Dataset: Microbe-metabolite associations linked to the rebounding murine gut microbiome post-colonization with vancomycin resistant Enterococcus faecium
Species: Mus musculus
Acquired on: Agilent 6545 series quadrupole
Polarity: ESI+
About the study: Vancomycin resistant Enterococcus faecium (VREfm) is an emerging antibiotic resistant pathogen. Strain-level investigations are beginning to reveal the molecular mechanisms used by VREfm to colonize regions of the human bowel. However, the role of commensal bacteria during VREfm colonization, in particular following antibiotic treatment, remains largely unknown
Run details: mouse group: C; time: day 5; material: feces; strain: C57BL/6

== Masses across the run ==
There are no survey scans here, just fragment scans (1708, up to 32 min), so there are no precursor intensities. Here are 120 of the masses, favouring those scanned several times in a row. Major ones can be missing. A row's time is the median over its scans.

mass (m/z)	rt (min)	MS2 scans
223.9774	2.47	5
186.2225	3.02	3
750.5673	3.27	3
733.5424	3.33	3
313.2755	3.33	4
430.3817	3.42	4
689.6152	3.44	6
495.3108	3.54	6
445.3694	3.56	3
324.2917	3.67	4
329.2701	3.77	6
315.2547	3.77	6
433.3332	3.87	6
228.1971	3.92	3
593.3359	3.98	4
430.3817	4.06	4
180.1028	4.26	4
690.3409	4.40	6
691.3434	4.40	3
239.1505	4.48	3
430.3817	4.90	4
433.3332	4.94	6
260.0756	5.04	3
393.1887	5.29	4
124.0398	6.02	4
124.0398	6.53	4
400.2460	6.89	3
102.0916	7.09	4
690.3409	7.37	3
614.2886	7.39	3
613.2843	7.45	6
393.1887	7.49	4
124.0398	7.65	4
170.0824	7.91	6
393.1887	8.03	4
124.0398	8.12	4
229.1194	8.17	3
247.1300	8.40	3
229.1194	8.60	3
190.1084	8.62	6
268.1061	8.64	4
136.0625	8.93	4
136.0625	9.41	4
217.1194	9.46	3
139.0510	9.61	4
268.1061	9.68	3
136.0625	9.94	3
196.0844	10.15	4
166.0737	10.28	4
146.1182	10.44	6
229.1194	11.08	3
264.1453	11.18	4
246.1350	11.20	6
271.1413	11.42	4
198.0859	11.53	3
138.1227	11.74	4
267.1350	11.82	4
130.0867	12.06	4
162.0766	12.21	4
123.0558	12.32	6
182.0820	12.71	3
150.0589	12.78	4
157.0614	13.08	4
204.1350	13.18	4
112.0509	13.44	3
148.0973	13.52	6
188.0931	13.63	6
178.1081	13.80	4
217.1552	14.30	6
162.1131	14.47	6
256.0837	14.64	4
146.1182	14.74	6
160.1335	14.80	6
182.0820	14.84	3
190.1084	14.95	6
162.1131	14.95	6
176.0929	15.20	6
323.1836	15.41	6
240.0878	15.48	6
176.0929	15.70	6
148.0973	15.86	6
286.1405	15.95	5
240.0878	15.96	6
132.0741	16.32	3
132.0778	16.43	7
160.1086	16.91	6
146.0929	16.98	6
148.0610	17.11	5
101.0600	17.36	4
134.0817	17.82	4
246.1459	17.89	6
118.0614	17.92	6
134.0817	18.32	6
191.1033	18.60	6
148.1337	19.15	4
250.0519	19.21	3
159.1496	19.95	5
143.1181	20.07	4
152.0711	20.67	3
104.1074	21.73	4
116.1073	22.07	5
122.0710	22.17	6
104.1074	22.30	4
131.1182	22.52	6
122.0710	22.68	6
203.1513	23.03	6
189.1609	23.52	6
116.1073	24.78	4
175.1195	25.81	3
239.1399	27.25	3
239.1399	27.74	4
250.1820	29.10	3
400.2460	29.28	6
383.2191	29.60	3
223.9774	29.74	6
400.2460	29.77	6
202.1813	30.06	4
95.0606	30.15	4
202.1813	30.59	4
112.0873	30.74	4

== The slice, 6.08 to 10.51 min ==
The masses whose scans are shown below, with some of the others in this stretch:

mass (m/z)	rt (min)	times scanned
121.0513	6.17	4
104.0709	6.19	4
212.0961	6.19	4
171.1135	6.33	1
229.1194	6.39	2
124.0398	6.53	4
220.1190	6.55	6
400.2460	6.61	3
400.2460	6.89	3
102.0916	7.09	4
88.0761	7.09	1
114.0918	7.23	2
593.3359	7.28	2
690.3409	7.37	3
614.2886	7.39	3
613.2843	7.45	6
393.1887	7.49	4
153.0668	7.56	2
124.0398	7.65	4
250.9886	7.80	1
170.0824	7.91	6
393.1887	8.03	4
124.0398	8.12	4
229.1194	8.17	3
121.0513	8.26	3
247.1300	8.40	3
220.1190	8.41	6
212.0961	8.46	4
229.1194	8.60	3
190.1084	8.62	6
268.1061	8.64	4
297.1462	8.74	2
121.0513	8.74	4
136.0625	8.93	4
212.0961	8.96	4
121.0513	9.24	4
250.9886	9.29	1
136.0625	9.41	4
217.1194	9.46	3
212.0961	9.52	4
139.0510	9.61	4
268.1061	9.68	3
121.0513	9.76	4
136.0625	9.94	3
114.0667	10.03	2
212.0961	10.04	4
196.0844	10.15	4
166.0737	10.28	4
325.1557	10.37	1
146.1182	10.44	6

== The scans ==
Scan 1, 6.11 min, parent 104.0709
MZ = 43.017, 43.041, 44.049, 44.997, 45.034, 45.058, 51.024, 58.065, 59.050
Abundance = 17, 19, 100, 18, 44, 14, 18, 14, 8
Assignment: Ion C4H10NO2+, likely [M+H]+ of C4H9NO2; structure open. Class: Carboxylic acids and derivatives.
Ranked candidates for C4H9NO2 [M+H]+: 3-Aminobutanoic acid, CC(N)CC(=O)O 30%; gamma-Aminobutyric acid, NCCCC(=O)O 3%; not listed 67%
Assigned peaks: 59.050: C3H7O+ (loss of CH3NO); 58.065: C3H8N+ (loss of CH2O2); 51.024: C4H3+ (loss of 2 H2O + NH3); 45.034: C2H5O+ (loss of C2H5NO); 44.997: CHO2+ (loss of C3H9N); 44.049: C2H6N+ (loss of C2H4O2); 43.017: C2H3O+ (loss of C2H7NO)

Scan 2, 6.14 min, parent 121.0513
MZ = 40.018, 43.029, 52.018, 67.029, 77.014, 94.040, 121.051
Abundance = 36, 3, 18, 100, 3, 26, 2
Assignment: Neutral formula C5H4N4 ([M+H]+); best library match Purine, SMILES c1ncc2nc[nH]c2n1. Class: Imidazopyrimidines.
Assigned peaks: 121.051: C5H5N4+ precursor; 94.040: C4H4N3+ (loss of HCN); 67.029: C3H3N2+ (loss of C2H2N2); 52.018: C3H2N+ (loss of C2H3N3); 40.018: C2H2N+ (loss of C3H3N3)

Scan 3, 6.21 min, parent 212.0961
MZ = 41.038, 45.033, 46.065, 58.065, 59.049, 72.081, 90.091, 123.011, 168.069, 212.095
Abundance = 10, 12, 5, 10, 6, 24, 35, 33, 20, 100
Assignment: The ion is C7H18NO4S+. Class: Organic sulfonic acids and derivatives.
Assigned peaks: 212.095: C7H18NO4S+ precursor; 168.069: C5H14NO3S+ (loss of C2H4O); 123.011: C3H7O3S+ (loss of C4H11NO); 90.091: C4H12NO+; 72.081: C4H10N+; 59.049: C3H7O+; 58.065: C3H8N+; 46.065: C2H8N+; 45.033: C2H5O+; 41.038: C3H5+

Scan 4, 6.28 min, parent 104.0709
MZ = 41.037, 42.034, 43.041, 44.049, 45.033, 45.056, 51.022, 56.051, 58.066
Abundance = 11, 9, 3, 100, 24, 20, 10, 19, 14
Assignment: The ion is C4H10NO2+.
Assigned peaks: 58.066: C3H8N+ (loss of CH2O2); 51.022: C4H3+ (loss of 2 H2O + NH3); 45.033: C2H5O+ (loss of C2H5NO); 44.049: C2H6N+ (loss of C2H4O2); 42.034: C2H4N+ (loss of C2H6O2)

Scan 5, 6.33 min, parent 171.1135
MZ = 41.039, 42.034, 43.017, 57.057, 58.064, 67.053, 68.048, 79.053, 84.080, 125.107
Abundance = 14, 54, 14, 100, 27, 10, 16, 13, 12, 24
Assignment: Ion C8H15N2O2+, likely [M+H]+ of C8H14N2O2; structure open.
Assigned peaks: 125.107: C7H13N2+ (loss of CH2O2); 84.080: C5H10N+ (loss of C3H5NO2); 79.053: C6H7+ (loss of C2H8N2O2); 67.053: C5H7+; 58.064: C3H8N+; 43.017: C2H3O+; 42.034: C2H4N+; 41.039: C3H5+

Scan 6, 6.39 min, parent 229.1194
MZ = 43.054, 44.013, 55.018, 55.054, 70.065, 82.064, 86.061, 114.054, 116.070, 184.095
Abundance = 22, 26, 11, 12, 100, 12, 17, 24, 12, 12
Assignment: Ion C10H17N2O4+, likely [M+H]+ of C10H16N2O4; structure open. Class: Carboxylic acids and derivatives.
Ranked candidates for C10H16N2O4 [M+H]+: NC(=O)CCCC(=O)N1CCCC1C(=O)O (in silico) 13%; CC(CC(N)=O)C(=O)N1CCCC1C(=O)O 4%; not listed 83%
Assigned peaks: 116.070: C5H10NO2+; 114.054: C5H8NO2+; 86.061: C4H8NO+; 82.064: C5H8N+; 70.065: C4H8N+; 55.054: C4H7+; 55.018: C3H3O+; 44.013: CH2NO+; 43.054: C3H7+

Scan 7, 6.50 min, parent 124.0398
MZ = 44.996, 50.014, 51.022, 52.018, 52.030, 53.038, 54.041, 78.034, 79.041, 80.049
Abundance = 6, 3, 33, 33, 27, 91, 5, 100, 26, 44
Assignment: Putatively nicotinic acid (C6H5NO2, [M+H]+): O=C(O)c1cccnc1 A positional isomer or stereoisomer could give the same spectrum. Belongs to Pyridines and derivatives.
Assigned peaks: 80.049: C5H6N+ (loss of CO2); 79.041: C5H5N+•; 78.034: C5H4N+ (loss of CH2O2); 53.038: C4H5+ (loss of C2HNO2); 52.018: C3H2N+ (loss of C3H4O2); 51.022: C4H3+ (loss of C2H3NO2); 44.996: CHO2+ (loss of C5H5N)

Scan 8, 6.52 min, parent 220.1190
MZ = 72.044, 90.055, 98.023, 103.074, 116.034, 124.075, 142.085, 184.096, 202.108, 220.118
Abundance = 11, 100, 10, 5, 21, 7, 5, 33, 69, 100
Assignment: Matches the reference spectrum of pantothenic acid. Formula C9H17NO5, ion [M+H]+, structure CC(C)(CO)C(O)C(=O)NCCC(=O)O. Regioisomers cannot be ruled out by MS2. Compound class: Organic oxygen compounds > Organooxygen compounds.
Assigned peaks: 220.118: C9H18NO5+ precursor; 202.108: C9H16NO4+ (loss of H2O); 184.096: C9H14NO3+ (loss of 2 H2O); 142.085: C7H12NO2+ (loss of C2H6O3); 124.075: C7H10NO+; 116.034: C4H6NO3+ (*C(=O)NCCC(=O)O); 103.074: C5H11O2+ (*C(O)C(C)(C)CO); 98.023: C4H4NO2+; 90.055: C3H8NO2+; 72.044: C3H6NO+

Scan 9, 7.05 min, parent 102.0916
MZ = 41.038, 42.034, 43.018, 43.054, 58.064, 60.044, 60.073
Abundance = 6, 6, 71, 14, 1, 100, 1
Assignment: The ion is C5H12NO+.
Assigned peaks: 60.044: C2H6NO+ (loss of C3H6); 43.054: C3H7+ (loss of C2H5NO); 43.018: C2H3O+ (loss of C3H9N); 42.034: C2H4N+ (loss of C3H8O); 41.038: C3H5+ (loss of C2H7NO)

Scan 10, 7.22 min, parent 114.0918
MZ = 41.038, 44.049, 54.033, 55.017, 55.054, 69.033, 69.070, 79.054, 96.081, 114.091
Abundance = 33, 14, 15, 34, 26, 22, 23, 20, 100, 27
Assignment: Ion C6H12NO+, likely [M+H]+ of C6H11NO; structure open.
Ranked candidates for C6H11NO [M+H]+: Caprolactam, OC1=NCCCCC1 48%; 2,3,4,5-tetrahydropyridin-6-ylmethanol, OCC1=NCCCC1 9%; 2-methylpiperidin-3-one, CC1NCCCC1=O 6%; not listed 37%
Assigned peaks: 114.091: C6H12NO+ precursor; 96.081: C6H10N+ (loss of H2O); 79.054: C6H7+ (loss of H2O + NH3); 69.070: C5H9+ (loss of CH3NO); 69.033: C4H5O+ (loss of C2H7N); 55.054: C4H7+ (loss of C2H5NO); 55.017: C3H3O+ (loss of C3H9N); 54.033: C3H4N+ (loss of C3H8O); 44.049: C2H6N+ (loss of C4H6O); 41.038: C3H5+ (loss of C3H7NO)

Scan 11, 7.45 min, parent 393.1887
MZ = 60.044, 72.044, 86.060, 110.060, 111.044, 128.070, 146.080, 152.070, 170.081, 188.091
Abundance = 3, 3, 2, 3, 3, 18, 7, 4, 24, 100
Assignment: Ion C16H29N2O9+, likely [M+H]+ of C16H28N2O9; structure open. Class: Organooxygen compounds.
Ranked candidates for C16H28N2O9 [M+H]+: CC(=O)NC1C(O)C(C)OC(OC2C(O)C(C)OC(O)C2NC(C)=O)C1O (in silico) 11%; alpha-FucpNAc-(1->3)-FucpNAc, CC(=O)NC1C(OC2C(O)C(C)OC(O)C2NC(C)=O)OC(C)C(O)C1O 3%; not listed 86%
Assigned peaks: 188.091: C8H14NO4+; 170.081: C8H12NO3+; 152.070: C8H10NO2+; 146.080: C6H12NO3+; 128.070: C6H10NO2+

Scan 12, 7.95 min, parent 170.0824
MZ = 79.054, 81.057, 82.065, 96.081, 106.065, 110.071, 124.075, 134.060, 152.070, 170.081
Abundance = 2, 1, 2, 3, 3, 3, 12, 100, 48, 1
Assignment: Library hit: pyridoxine; C8H11NO3; [M+H]+; Cc1ncc(CO)c(CO)c1O. Belongs to Organoheterocyclic compounds / Pyridines and derivatives.
Assigned peaks: 170.081: C8H12NO3+ precursor; 152.070: C8H10NO2+ (loss of H2O); 134.060: C8H8NO+ (loss of 2 H2O); 124.075: C7H10NO+ (loss of CH2O2); 106.065: C7H8N+ (loss of CH2O2 + H2O); 96.081: C6H10N+ (loss of C2H2O3); 79.054: C6H7+ (loss of C2H5NO3)

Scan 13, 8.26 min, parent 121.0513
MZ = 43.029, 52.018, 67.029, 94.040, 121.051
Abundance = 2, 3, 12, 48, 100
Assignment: Likely Purine, c1ncc2nc[nH]c2n1 (C5H4N4, [M+H]+).
Ranked candidates for C5H4N4 [M+H]+: Purine, c1ncc2nc[nH]c2n1 86%; not listed 14%
Assigned peaks: 121.051: C5H5N4+ precursor; 94.040: C4H4N3+ (loss of HCN); 67.029: C3H3N2+ (loss of C2H2N2); 52.018: C3H2N+ (loss of C2H3N3)

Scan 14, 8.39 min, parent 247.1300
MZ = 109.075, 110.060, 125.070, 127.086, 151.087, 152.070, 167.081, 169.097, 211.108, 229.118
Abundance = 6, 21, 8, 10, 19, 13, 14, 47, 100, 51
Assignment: Ion C10H19N2O5+, likely [M+H]+ of C10H18N2O5; structure open.
Ranked candidates for C10H18N2O5 [M+H]+: 2,4-diacetamido-2,4,6-trideoxy-altrose, CC(=O)NC1C(C)OC(O)C(NC(C)=O)C1O 45%; CC(=O)NC1C(O)OC(C)C(O)C1NC(C)=O 15%; CC(=O)NC(C(O)O)C1OC(C)C1NC(C)=O 8%; CC(=O)NC1(NC(C)=O)C(O)CC(O)OC1C 3%; not listed 29%
Assigned peaks: 229.118: C10H17N2O4+ (loss of H2O); 211.108: C10H15N2O3+ (loss of 2 H2O); 169.097: C8H13N2O2+ (loss of C2H6O3); 167.081: C8H11N2O2+; 152.070: C8H10NO2+; 151.087: C8H11N2O+; 127.086: C6H11N2O+; 110.060: C6H8NO+; 109.075: C6H9N2+

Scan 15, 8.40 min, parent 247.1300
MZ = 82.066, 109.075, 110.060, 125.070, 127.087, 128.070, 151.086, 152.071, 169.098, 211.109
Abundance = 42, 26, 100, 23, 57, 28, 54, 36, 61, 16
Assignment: [M+H]+ of C10H18N2O5; a weak lead is 2,4-diacetamido-2,4,6-trideoxy-altrose, CC(=O)NC1C(C)OC(O)C(NC(C)=O)C1O or something close to it.
Ranked candidates for C10H18N2O5 [M+H]+: 2,4-diacetamido-2,4,6-trideoxy-altrose, CC(=O)NC1C(C)OC(O)C(NC(C)=O)C1O 39%; CC(=O)NC1C(O)OC(C)C(O)C1NC(C)=O 10%; CC(=O)NC(C(O)O)C1OC(C)C1NC(C)=O 4%; not listed 47%
Assigned peaks: 169.098: C8H13N2O2+ (loss of C2H6O3); 152.071: C8H10NO2+; 151.086: C8H11N2O+; 128.070: C6H10NO2+; 127.087: C6H11N2O+; 125.070: C6H9N2O+; 110.060: C6H8NO+; 109.075: C6H9N2+; 82.066: C5H8N+

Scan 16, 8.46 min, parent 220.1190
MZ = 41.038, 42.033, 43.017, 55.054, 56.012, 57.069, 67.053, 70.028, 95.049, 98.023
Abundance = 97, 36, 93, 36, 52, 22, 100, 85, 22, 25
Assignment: Likely pantothenic acid, CC(C)(CO)C(O)C(=O)NCCC(=O)O (C9H17NO5, [M+H]+).
Ranked candidates for C9H17NO5 [M+H]+: pantothenic acid, CC(C)(CO)C(O)C(=O)NCCC(=O)O 84%; 3-[(3,5-dihydroxy-3-methylpentanoyl)amino]propanoic acid, CC(O)(CCO)CC(=O)NCCC(=O)O 3%; not listed 13%
Assigned peaks: 98.023: C4H4NO2+; 95.049: C6H7O+; 70.028: C3H4NO+; 67.053: C5H7+; 56.012: C2H2NO+; 55.054: C4H7+; 43.017: C2H3O+; 42.033: C2H4N+; 41.038: C3H5+

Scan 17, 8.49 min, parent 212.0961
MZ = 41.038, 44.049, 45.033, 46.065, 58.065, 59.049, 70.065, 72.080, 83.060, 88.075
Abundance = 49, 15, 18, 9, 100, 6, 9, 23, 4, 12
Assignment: Likely C[N+](C)(CCO)CCCS(=O)(=O)[O-] (C7H18NO4S, [M]+). Class: Organic sulfonic acids and derivatives.
Ranked candidates for C7H17NO4S [M]+: C[N+](C)(CCO)CCCS(=O)(=O)[O-] 81%; not listed 19%
Assigned peaks: 88.075: C4H10NO+; 72.080: C4H10N+; 70.065: C4H8N+; 59.049: C3H7O+; 58.065: C3H8N+ dimethyliminium; 46.065: C2H8N+; 45.033: C2H5O+; 44.049: C2H6N+; 41.038: C3H5+

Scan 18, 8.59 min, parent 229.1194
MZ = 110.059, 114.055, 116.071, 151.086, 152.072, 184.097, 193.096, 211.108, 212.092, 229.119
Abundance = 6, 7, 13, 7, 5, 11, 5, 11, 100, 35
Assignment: Ion C10H17N2O4+, likely [M+H]+ of C10H16N2O4; structure open. Class: Carboxylic acids and derivatives.
Assigned peaks: 229.119: C10H17N2O4+ precursor; 212.092: C10H14NO4+ (loss of NH3); 211.108: C10H15N2O3+ (loss of H2O); 193.096: C10H13N2O2+ (loss of 2 H2O); 184.097: C9H14NO3+ (loss of CH3NO); 151.086: C8H11N2O+ (loss of C2H6O3); 116.071: C5H10NO2+; 114.055: C5H8NO2+; 110.059: C6H8NO+

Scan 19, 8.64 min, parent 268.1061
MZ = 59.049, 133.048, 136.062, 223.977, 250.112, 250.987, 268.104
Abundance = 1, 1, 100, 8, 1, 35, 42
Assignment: Likely Adenosine, Nc1ncnc2c1ncn2C1OC(CO)C(O)C1O (C10H13N5O4, [M+H]+). Class: Purine nucleosides. A better scan would help confirm this.
Ranked candidates for C10H13N5O4 [M+H]+: Adenosine, Nc1ncnc2c1ncn2C1OC(CO)C(O)C1O 85%; not listed 15%
Assigned peaks: 268.104: C10H14N5O4+ precursor; 136.062: C5H6N5+ protonated adenine

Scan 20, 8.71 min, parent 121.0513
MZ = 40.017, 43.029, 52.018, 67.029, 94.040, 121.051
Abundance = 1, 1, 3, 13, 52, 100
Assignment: Likely Purine, c1ncc2nc[nH]c2n1 (C5H4N4, [M+H]+).
Ranked candidates for C5H4N4 [M+H]+: Purine, c1ncc2nc[nH]c2n1 86%; not listed 14%
Assigned peaks: 121.051: C5H5N4+ precursor; 94.040: C4H4N3+ (loss of HCN); 67.029: C3H3N2+ (loss of C2H2N2); 52.018: C3H2N+ (loss of C2H3N3)

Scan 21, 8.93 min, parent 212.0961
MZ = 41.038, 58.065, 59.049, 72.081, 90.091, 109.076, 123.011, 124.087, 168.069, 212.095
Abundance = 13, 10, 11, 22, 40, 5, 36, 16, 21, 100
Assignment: The ion is C7H18NO4S+. Class: Organic sulfonic acids and derivatives.
Assigned peaks: 212.095: C7H18NO4S+ precursor; 168.069: C5H14NO3S+ (loss of C2H4O); 123.011: C3H7O3S+ (loss of C4H11NO); 90.091: C4H12NO+; 72.081: C4H10N+; 59.049: C3H7O+; 58.065: C3H8N+; 41.038: C3H5+

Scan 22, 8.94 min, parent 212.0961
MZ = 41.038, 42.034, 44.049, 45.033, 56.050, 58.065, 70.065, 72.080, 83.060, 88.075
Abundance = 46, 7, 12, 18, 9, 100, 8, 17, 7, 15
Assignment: Likely C[N+](C)(CCO)CCCS(=O)(=O)[O-] (C7H18NO4S, [M]+). Class: Organic sulfonic acids and derivatives.
Ranked candidates for C7H17NO4S [M]+: C[N+](C)(CCO)CCCS(=O)(=O)[O-] 81%; not listed 19%
Assigned peaks: 88.075: C4H10NO+; 72.080: C4H10N+; 70.065: C4H8N+; 58.065: C3H8N+ dimethyliminium; 56.050: C3H6N+; 45.033: C2H5O+; 44.049: C2H6N+; 42.034: C2H4N+; 41.038: C3H5+

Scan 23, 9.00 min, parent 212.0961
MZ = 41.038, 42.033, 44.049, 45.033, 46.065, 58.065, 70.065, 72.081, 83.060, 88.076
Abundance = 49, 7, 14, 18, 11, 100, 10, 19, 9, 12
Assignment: Likely C[N+](C)(CCO)CCCS(=O)(=O)[O-] (C7H18NO4S, [M]+). Class: Organic sulfonic acids and derivatives.
Ranked candidates for C7H17NO4S [M]+: C[N+](C)(CCO)CCCS(=O)(=O)[O-] 81%; not listed 19%
Assigned peaks: 88.076: C4H10NO+; 72.081: C4H10N+; 70.065: C4H8N+; 58.065: C3H8N+ dimethyliminium; 46.065: C2H8N+; 45.033: C2H5O+; 44.049: C2H6N+; 42.033: C2H4N+; 41.038: C3H5+

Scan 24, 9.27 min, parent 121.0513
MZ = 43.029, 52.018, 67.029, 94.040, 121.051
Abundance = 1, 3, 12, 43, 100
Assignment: Likely Purine, c1ncc2nc[nH]c2n1 (C5H4N4, [M+H]+).
Ranked candidates for C5H4N4 [M+H]+: Purine, c1ncc2nc[nH]c2n1 86%; not listed 14%
Assigned peaks: 121.051: C5H5N4+ precursor; 94.040: C4H4N3+ (loss of HCN); 67.029: C3H3N2+ (loss of C2H2N2); 52.018: C3H2N+ (loss of C2H3N3)

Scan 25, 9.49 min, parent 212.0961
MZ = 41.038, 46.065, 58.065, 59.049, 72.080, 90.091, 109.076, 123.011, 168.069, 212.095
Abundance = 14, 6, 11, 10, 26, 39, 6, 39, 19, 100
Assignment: The ion is C7H18NO4S+. Class: Organic sulfonic acids and derivatives.
Assigned peaks: 212.095: C7H18NO4S+ precursor; 168.069: C5H14NO3S+ (loss of C2H4O); 123.011: C3H7O3S+ (loss of C4H11NO); 90.091: C4H12NO+; 72.080: C4H10N+; 59.049: C3H7O+; 58.065: C3H8N+; 46.065: C2H8N+; 41.038: C3H5+

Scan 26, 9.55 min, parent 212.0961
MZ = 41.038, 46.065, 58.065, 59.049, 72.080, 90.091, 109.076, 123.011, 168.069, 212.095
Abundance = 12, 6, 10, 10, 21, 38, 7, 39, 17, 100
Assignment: The ion is C7H18NO4S+. Class: Organic sulfonic acids and derivatives.
Assigned peaks: 212.095: C7H18NO4S+ precursor; 168.069: C5H14NO3S+ (loss of C2H4O); 123.011: C3H7O3S+ (loss of C4H11NO); 90.091: C4H12NO+; 72.080: C4H10N+; 59.049: C3H7O+; 58.065: C3H8N+; 46.065: C2H8N+; 41.038: C3H5+

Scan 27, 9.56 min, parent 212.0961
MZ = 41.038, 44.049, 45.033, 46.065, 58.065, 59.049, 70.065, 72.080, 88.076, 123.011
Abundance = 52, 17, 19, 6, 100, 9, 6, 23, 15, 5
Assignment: Likely C[N+](C)(CCO)CCCS(=O)(=O)[O-] (C7H18NO4S, [M]+). Class: Organic sulfonic acids and derivatives.
Ranked candidates for C7H17NO4S [M]+: C[N+](C)(CCO)CCCS(=O)(=O)[O-] 81%; not listed 19%
Assigned peaks: 123.011: C3H7O3S+ (loss of C4H11NO); 88.076: C4H10NO+; 72.080: C4H10N+; 70.065: C4H8N+; 59.049: C3H7O+; 58.065: C3H8N+ dimethyliminium; 46.065: C2H8N+; 45.033: C2H5O+; 44.049: C2H6N+; 41.038: C3H5+

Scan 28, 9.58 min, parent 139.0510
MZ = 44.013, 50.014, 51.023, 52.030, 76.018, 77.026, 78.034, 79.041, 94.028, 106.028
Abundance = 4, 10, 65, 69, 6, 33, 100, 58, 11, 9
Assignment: [M+H]+ of C6H6N2O2; best candidate, uncertain: Nicotinamide N-oxide, NC(=O)c1ccc[n+]([O-])c1. Class: Pyridines and derivatives.
Ranked candidates: Nicotinamide N-oxide, NC(=O)c1ccc[n+]([O-])c1 as [M+H]+ 60%; 1-aminopyridin-1-ium-4-carboxylic acid, N[n+]1ccc(C(=O)O)cc1 as [M+H]+ 7%; 1-oxidopyridin-1-ium-4-carboxamide, NC(=O)c1cc[n+]([O-])cc1 as [M+H]+ 3%; not listed 30%
Assigned peaks: 94.028: C5H4NO+ (loss of CH3NO); 79.041: C5H5N+•; 78.034: C5H4N+ (loss of CH3NO2); 77.026: C5H3N+•; 51.023: C4H3+ (loss of C2H4N2O2)

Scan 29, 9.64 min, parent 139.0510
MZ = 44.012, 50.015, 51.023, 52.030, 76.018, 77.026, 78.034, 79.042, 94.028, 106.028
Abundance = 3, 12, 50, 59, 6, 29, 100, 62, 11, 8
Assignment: [M+H]+ of C6H6N2O2; best candidate, uncertain: Nicotinamide N-oxide, NC(=O)c1ccc[n+]([O-])c1. Class: Pyridines and derivatives.
Ranked candidates: Nicotinamide N-oxide, NC(=O)c1ccc[n+]([O-])c1 as [M+H]+ 60%; 1-aminopyridin-1-ium-4-carboxylic acid, N[n+]1ccc(C(=O)O)cc1 as [M+H]+ 7%; 1-oxidopyridin-1-ium-4-carboxamide, NC(=O)c1cc[n+]([O-])cc1 as [M+H]+ 3%; not listed 30%
Assigned peaks: 94.028: C5H4NO+ (loss of CH3NO); 79.042: C5H5N+•; 78.034: C5H4N+ (loss of CH3NO2); 77.026: C5H3N+•; 51.023: C4H3+ (loss of C2H4N2O2); 50.015: C4H2+•

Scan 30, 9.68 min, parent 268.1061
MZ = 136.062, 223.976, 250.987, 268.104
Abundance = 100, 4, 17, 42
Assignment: Ion formula probably C11H10N9+.
Ranked candidates for C11H9N9 [M+H]+: Cn1ncc2c(-n3ncc4c(N)ncnc43)ncnc21 40%; not listed 60%
Assigned peaks: 268.104: C11H10N9+ precursor; 136.062: C5H6N5+

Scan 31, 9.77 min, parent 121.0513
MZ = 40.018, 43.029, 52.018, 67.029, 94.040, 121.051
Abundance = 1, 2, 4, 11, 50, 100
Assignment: Likely Purine, c1ncc2nc[nH]c2n1 (C5H4N4, [M+H]+).
Ranked candidates for C5H4N4 [M+H]+: Purine, c1ncc2nc[nH]c2n1 86%; not listed 14%
Assigned peaks: 121.051: C5H5N4+ precursor; 94.040: C4H4N3+ (loss of HCN); 67.029: C3H3N2+ (loss of C2H2N2); 52.018: C3H2N+ (loss of C2H3N3)

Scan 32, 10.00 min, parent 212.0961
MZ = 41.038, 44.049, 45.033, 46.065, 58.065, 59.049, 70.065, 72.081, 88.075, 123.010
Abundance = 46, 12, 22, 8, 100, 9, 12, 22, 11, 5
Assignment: Likely C[N+](C)(CCO)CCCS(=O)(=O)[O-] (C7H18NO4S, [M]+). Class: Organic sulfonic acids and derivatives.
Ranked candidates for C7H17NO4S [M]+: C[N+](C)(CCO)CCCS(=O)(=O)[O-] 81%; not listed 19%
Assigned peaks: 123.010: C3H7O3S+ (loss of C4H11NO); 88.075: C4H10NO+; 72.081: C4H10N+; 70.065: C4H8N+; 59.049: C3H7O+; 58.065: C3H8N+ dimethyliminium; 46.065: C2H8N+; 45.033: C2H5O+; 44.049: C2H6N+; 41.038: C3H5+

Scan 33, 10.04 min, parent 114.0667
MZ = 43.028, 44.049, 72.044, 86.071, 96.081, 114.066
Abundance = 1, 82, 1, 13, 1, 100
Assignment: Likely Creatinine, CN1CC(=O)NC1=N (C4H7N3O, [M+H]+).
Ranked candidates for C4H7N3O [M+H]+: Creatinine, CN1CC(=O)NC1=N 70%; not listed 30%
Assigned peaks: 114.066: C4H8N3O+ precursor; 86.071: C3H8N3+ (loss of CO); 44.049: C2H6N+ (loss of C2H2N2O)

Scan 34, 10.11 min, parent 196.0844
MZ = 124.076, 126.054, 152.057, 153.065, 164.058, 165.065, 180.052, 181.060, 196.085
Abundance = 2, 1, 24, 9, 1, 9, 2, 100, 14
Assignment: Ion C7H10N5O2+, likely [M+H]+ of C7H9N5O2; structure open.
Assigned peaks: 181.060: C6H7N5O2+•; 152.057: C5H6N5O+ (loss of C2H4O)

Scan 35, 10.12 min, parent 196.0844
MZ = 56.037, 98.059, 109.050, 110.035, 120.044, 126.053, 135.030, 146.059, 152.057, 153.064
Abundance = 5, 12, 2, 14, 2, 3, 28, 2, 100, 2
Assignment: Ion C7H10N5O2+, likely [M+H]+ of C7H9N5O2; structure open.
Assigned peaks: 152.057: C5H6N5O+ (loss of C2H4O); 135.030: C5H3N4O+ (loss of C2H7NO); 110.035: C4H4N3O+ (loss of C3H6N2O)

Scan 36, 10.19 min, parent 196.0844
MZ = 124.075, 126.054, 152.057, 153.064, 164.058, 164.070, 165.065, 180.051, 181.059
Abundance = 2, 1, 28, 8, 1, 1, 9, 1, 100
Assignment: Ion C7H10N5O2+, likely [M+H]+ of C7H9N5O2; structure open.
Assigned peaks: 181.059: C6H7N5O2+•; 152.057: C5H6N5O+ (loss of C2H4O)

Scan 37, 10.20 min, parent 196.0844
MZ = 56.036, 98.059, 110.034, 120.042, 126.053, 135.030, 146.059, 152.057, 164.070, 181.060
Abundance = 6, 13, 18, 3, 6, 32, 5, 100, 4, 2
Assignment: Ion C7H10N5O2+, likely [M+H]+ of C7H9N5O2; structure open.
Assigned peaks: 152.057: C5H6N5O+ (loss of C2H4O); 135.030: C5H3N4O+ (loss of C2H7NO); 110.034: C4H4N3O+ (loss of C3H6N2O)

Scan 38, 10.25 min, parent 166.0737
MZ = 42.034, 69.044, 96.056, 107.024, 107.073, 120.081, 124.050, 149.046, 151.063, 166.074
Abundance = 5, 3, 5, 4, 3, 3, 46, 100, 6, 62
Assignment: [M+H]+ of 7-MeG (C6H7N5O); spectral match. Cn1cnc2[nH]c(=N)nc(O)c21. Belongs to Organoheterocyclic compounds > Imidazopyrimidines.
Assigned peaks: 166.074: C6H8N5O+ precursor; 149.046: C6H5N4O+ (loss of NH3); 124.050: C5H6N3O+ (loss of CH2N2); 107.024: C5H3N2O+ (loss of CH5N3); 96.056: C4H6N3+ (loss of C2H2N2O); 69.044: C3H5N2+ (loss of C3H3N3O); 42.034: C2H4N+

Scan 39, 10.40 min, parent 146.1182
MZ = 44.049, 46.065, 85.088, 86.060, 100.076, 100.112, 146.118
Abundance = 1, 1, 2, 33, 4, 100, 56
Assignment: The ion is C7H16NO2+. Class: Carboxylic acids and derivatives.
Assigned peaks: 146.118: C7H16NO2+ precursor; 100.112: C6H14N+ (loss of CH2O2); 86.060: C4H8NO+ (loss of C3H8O)

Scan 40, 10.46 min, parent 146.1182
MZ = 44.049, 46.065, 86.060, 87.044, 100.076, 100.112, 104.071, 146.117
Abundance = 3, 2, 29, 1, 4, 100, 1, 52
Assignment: The ion is C7H16NO2+. Class: Carboxylic acids and derivatives.
Assigned peaks: 146.117: C7H16NO2+ precursor; 100.112: C6H14N+ (loss of CH2O2); 100.076: C5H10NO+ (loss of C2H6O); 86.060: C4H8NO+ (loss of C3H8O)

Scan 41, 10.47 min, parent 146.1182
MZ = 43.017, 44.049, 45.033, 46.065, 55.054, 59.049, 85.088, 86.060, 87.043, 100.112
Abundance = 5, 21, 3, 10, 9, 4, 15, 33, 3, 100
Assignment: The ion is C7H16NO2+. Class: Carboxylic acids and derivatives.
Assigned peaks: 100.112: C6H14N+ (loss of CH2O2); 86.060: C4H8NO+ (loss of C3H8O); 59.049: C3H7O+ (loss of C4H9NO); 55.054: C4H7+ (loss of C3H9NO2); 46.065: C2H8N+; 44.049: C2H6N+; 43.017: C2H3O+

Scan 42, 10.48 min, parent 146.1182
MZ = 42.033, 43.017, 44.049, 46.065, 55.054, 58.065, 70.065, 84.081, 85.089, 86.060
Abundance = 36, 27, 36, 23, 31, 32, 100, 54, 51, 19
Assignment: The ion is C7H16NO2+.
Assigned peaks: 86.060: C4H8NO+ (loss of C3H8O); 84.081: C5H10N+ (loss of C2H6O2); 70.065: C4H8N+ (loss of C3H8O2); 58.065: C3H8N+ (loss of C4H8O2); 55.054: C4H7+ (loss of C3H9NO2); 46.065: C2H8N+; 44.049: C2H6N+; 43.017: C2H3O+; 42.033: C2H4N+

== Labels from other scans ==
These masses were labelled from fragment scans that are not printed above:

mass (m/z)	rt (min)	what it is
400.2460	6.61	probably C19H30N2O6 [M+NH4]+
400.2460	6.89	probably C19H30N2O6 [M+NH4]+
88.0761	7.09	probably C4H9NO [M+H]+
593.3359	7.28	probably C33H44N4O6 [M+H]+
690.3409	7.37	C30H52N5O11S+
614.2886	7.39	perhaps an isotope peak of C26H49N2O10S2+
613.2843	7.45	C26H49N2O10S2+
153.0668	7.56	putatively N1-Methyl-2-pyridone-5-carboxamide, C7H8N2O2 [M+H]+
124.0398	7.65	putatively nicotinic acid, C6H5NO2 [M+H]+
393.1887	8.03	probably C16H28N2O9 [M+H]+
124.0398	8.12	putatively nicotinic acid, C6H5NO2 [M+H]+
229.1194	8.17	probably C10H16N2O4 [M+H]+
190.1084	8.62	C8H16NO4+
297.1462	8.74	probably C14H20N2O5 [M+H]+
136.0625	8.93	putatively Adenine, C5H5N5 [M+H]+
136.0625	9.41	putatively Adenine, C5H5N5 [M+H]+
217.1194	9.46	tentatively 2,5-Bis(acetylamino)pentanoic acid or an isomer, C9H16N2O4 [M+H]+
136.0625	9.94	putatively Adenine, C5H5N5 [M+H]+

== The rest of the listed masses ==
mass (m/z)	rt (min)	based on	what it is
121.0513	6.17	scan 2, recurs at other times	putatively Purine, C5H4N4 [M+H]+ (perhaps background, or a peak's tail)
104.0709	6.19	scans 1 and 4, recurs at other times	probably C4H9NO2 [M+H]+ (perhaps background, or a peak's tail)
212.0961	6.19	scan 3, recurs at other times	C7H18NO4S+ (perhaps background, or a peak's tail)
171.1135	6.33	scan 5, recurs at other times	probably C8H14N2O2 [M+H]+ (perhaps background, or a peak's tail)
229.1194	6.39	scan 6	probably C10H16N2O4 [M+H]+
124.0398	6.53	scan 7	putatively nicotinic acid, C6H5NO2 [M+H]+
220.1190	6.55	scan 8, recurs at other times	putatively pantothenic acid, C9H17NO5 [M+H]+ (perhaps background, or a peak's tail)
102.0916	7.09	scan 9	C5H12NO+
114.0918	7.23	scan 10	probably C6H11NO [M+H]+
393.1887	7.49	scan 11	probably C16H28N2O9 [M+H]+
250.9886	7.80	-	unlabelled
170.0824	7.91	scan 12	putatively pyridoxine, C8H11NO3 [M+H]+
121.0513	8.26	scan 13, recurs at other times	likely Purine, C5H4N4 [M+H]+ (perhaps background, or a peak's tail)
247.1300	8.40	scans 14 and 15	tentatively 2,4-diacetamido-2,4,6-trideoxy-altrose or an isomer, C10H18N2O5 [M+H]+
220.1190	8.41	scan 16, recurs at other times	likely pantothenic acid, C9H17NO5 [M+H]+ (perhaps background, or a peak's tail)
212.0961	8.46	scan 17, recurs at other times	likely C[N+](C)(CCO)CCCS(=O)(=O)[O-], C7H18NO4S [M]+, usually a lab contaminant (perhaps background, or a peak's tail)
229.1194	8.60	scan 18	probably C10H16N2O4 [M+H]+
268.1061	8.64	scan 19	likely Adenosine, C10H13N5O4 [M+H]+
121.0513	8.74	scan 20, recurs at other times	likely Purine, C5H4N4 [M+H]+ (perhaps background, or a peak's tail)
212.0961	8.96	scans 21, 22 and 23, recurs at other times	likely C[N+](C)(CCO)CCCS(=O)(=O)[O-], C7H18NO4S [M]+, usually a lab contaminant (perhaps background, or a peak's tail)
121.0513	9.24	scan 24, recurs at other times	likely Purine, C5H4N4 [M+H]+ (perhaps background, or a peak's tail)
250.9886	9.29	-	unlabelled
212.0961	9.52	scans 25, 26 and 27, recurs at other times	likely C[N+](C)(CCO)CCCS(=O)(=O)[O-], C7H18NO4S [M]+, usually a lab contaminant (perhaps background, or a peak's tail)
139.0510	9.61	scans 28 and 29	tentatively Nicotinamide N-oxide, C6H6N2O2 [M+H]+
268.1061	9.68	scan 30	tentatively C11H10N9+
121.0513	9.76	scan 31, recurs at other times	likely Purine, C5H4N4 [M+H]+ (perhaps background, or a peak's tail)
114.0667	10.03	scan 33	likely Creatinine, C4H7N3O [M+H]+
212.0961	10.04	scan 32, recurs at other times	likely C[N+](C)(CCO)CCCS(=O)(=O)[O-], C7H18NO4S [M]+, usually a lab contaminant (perhaps background, or a peak's tail)
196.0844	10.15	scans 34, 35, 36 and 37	probably C7H9N5O2 [M+H]+
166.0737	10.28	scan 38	putatively 7-MeG, C6H7N5O [M+H]+
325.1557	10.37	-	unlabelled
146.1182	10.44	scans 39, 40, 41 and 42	C7H16NO2+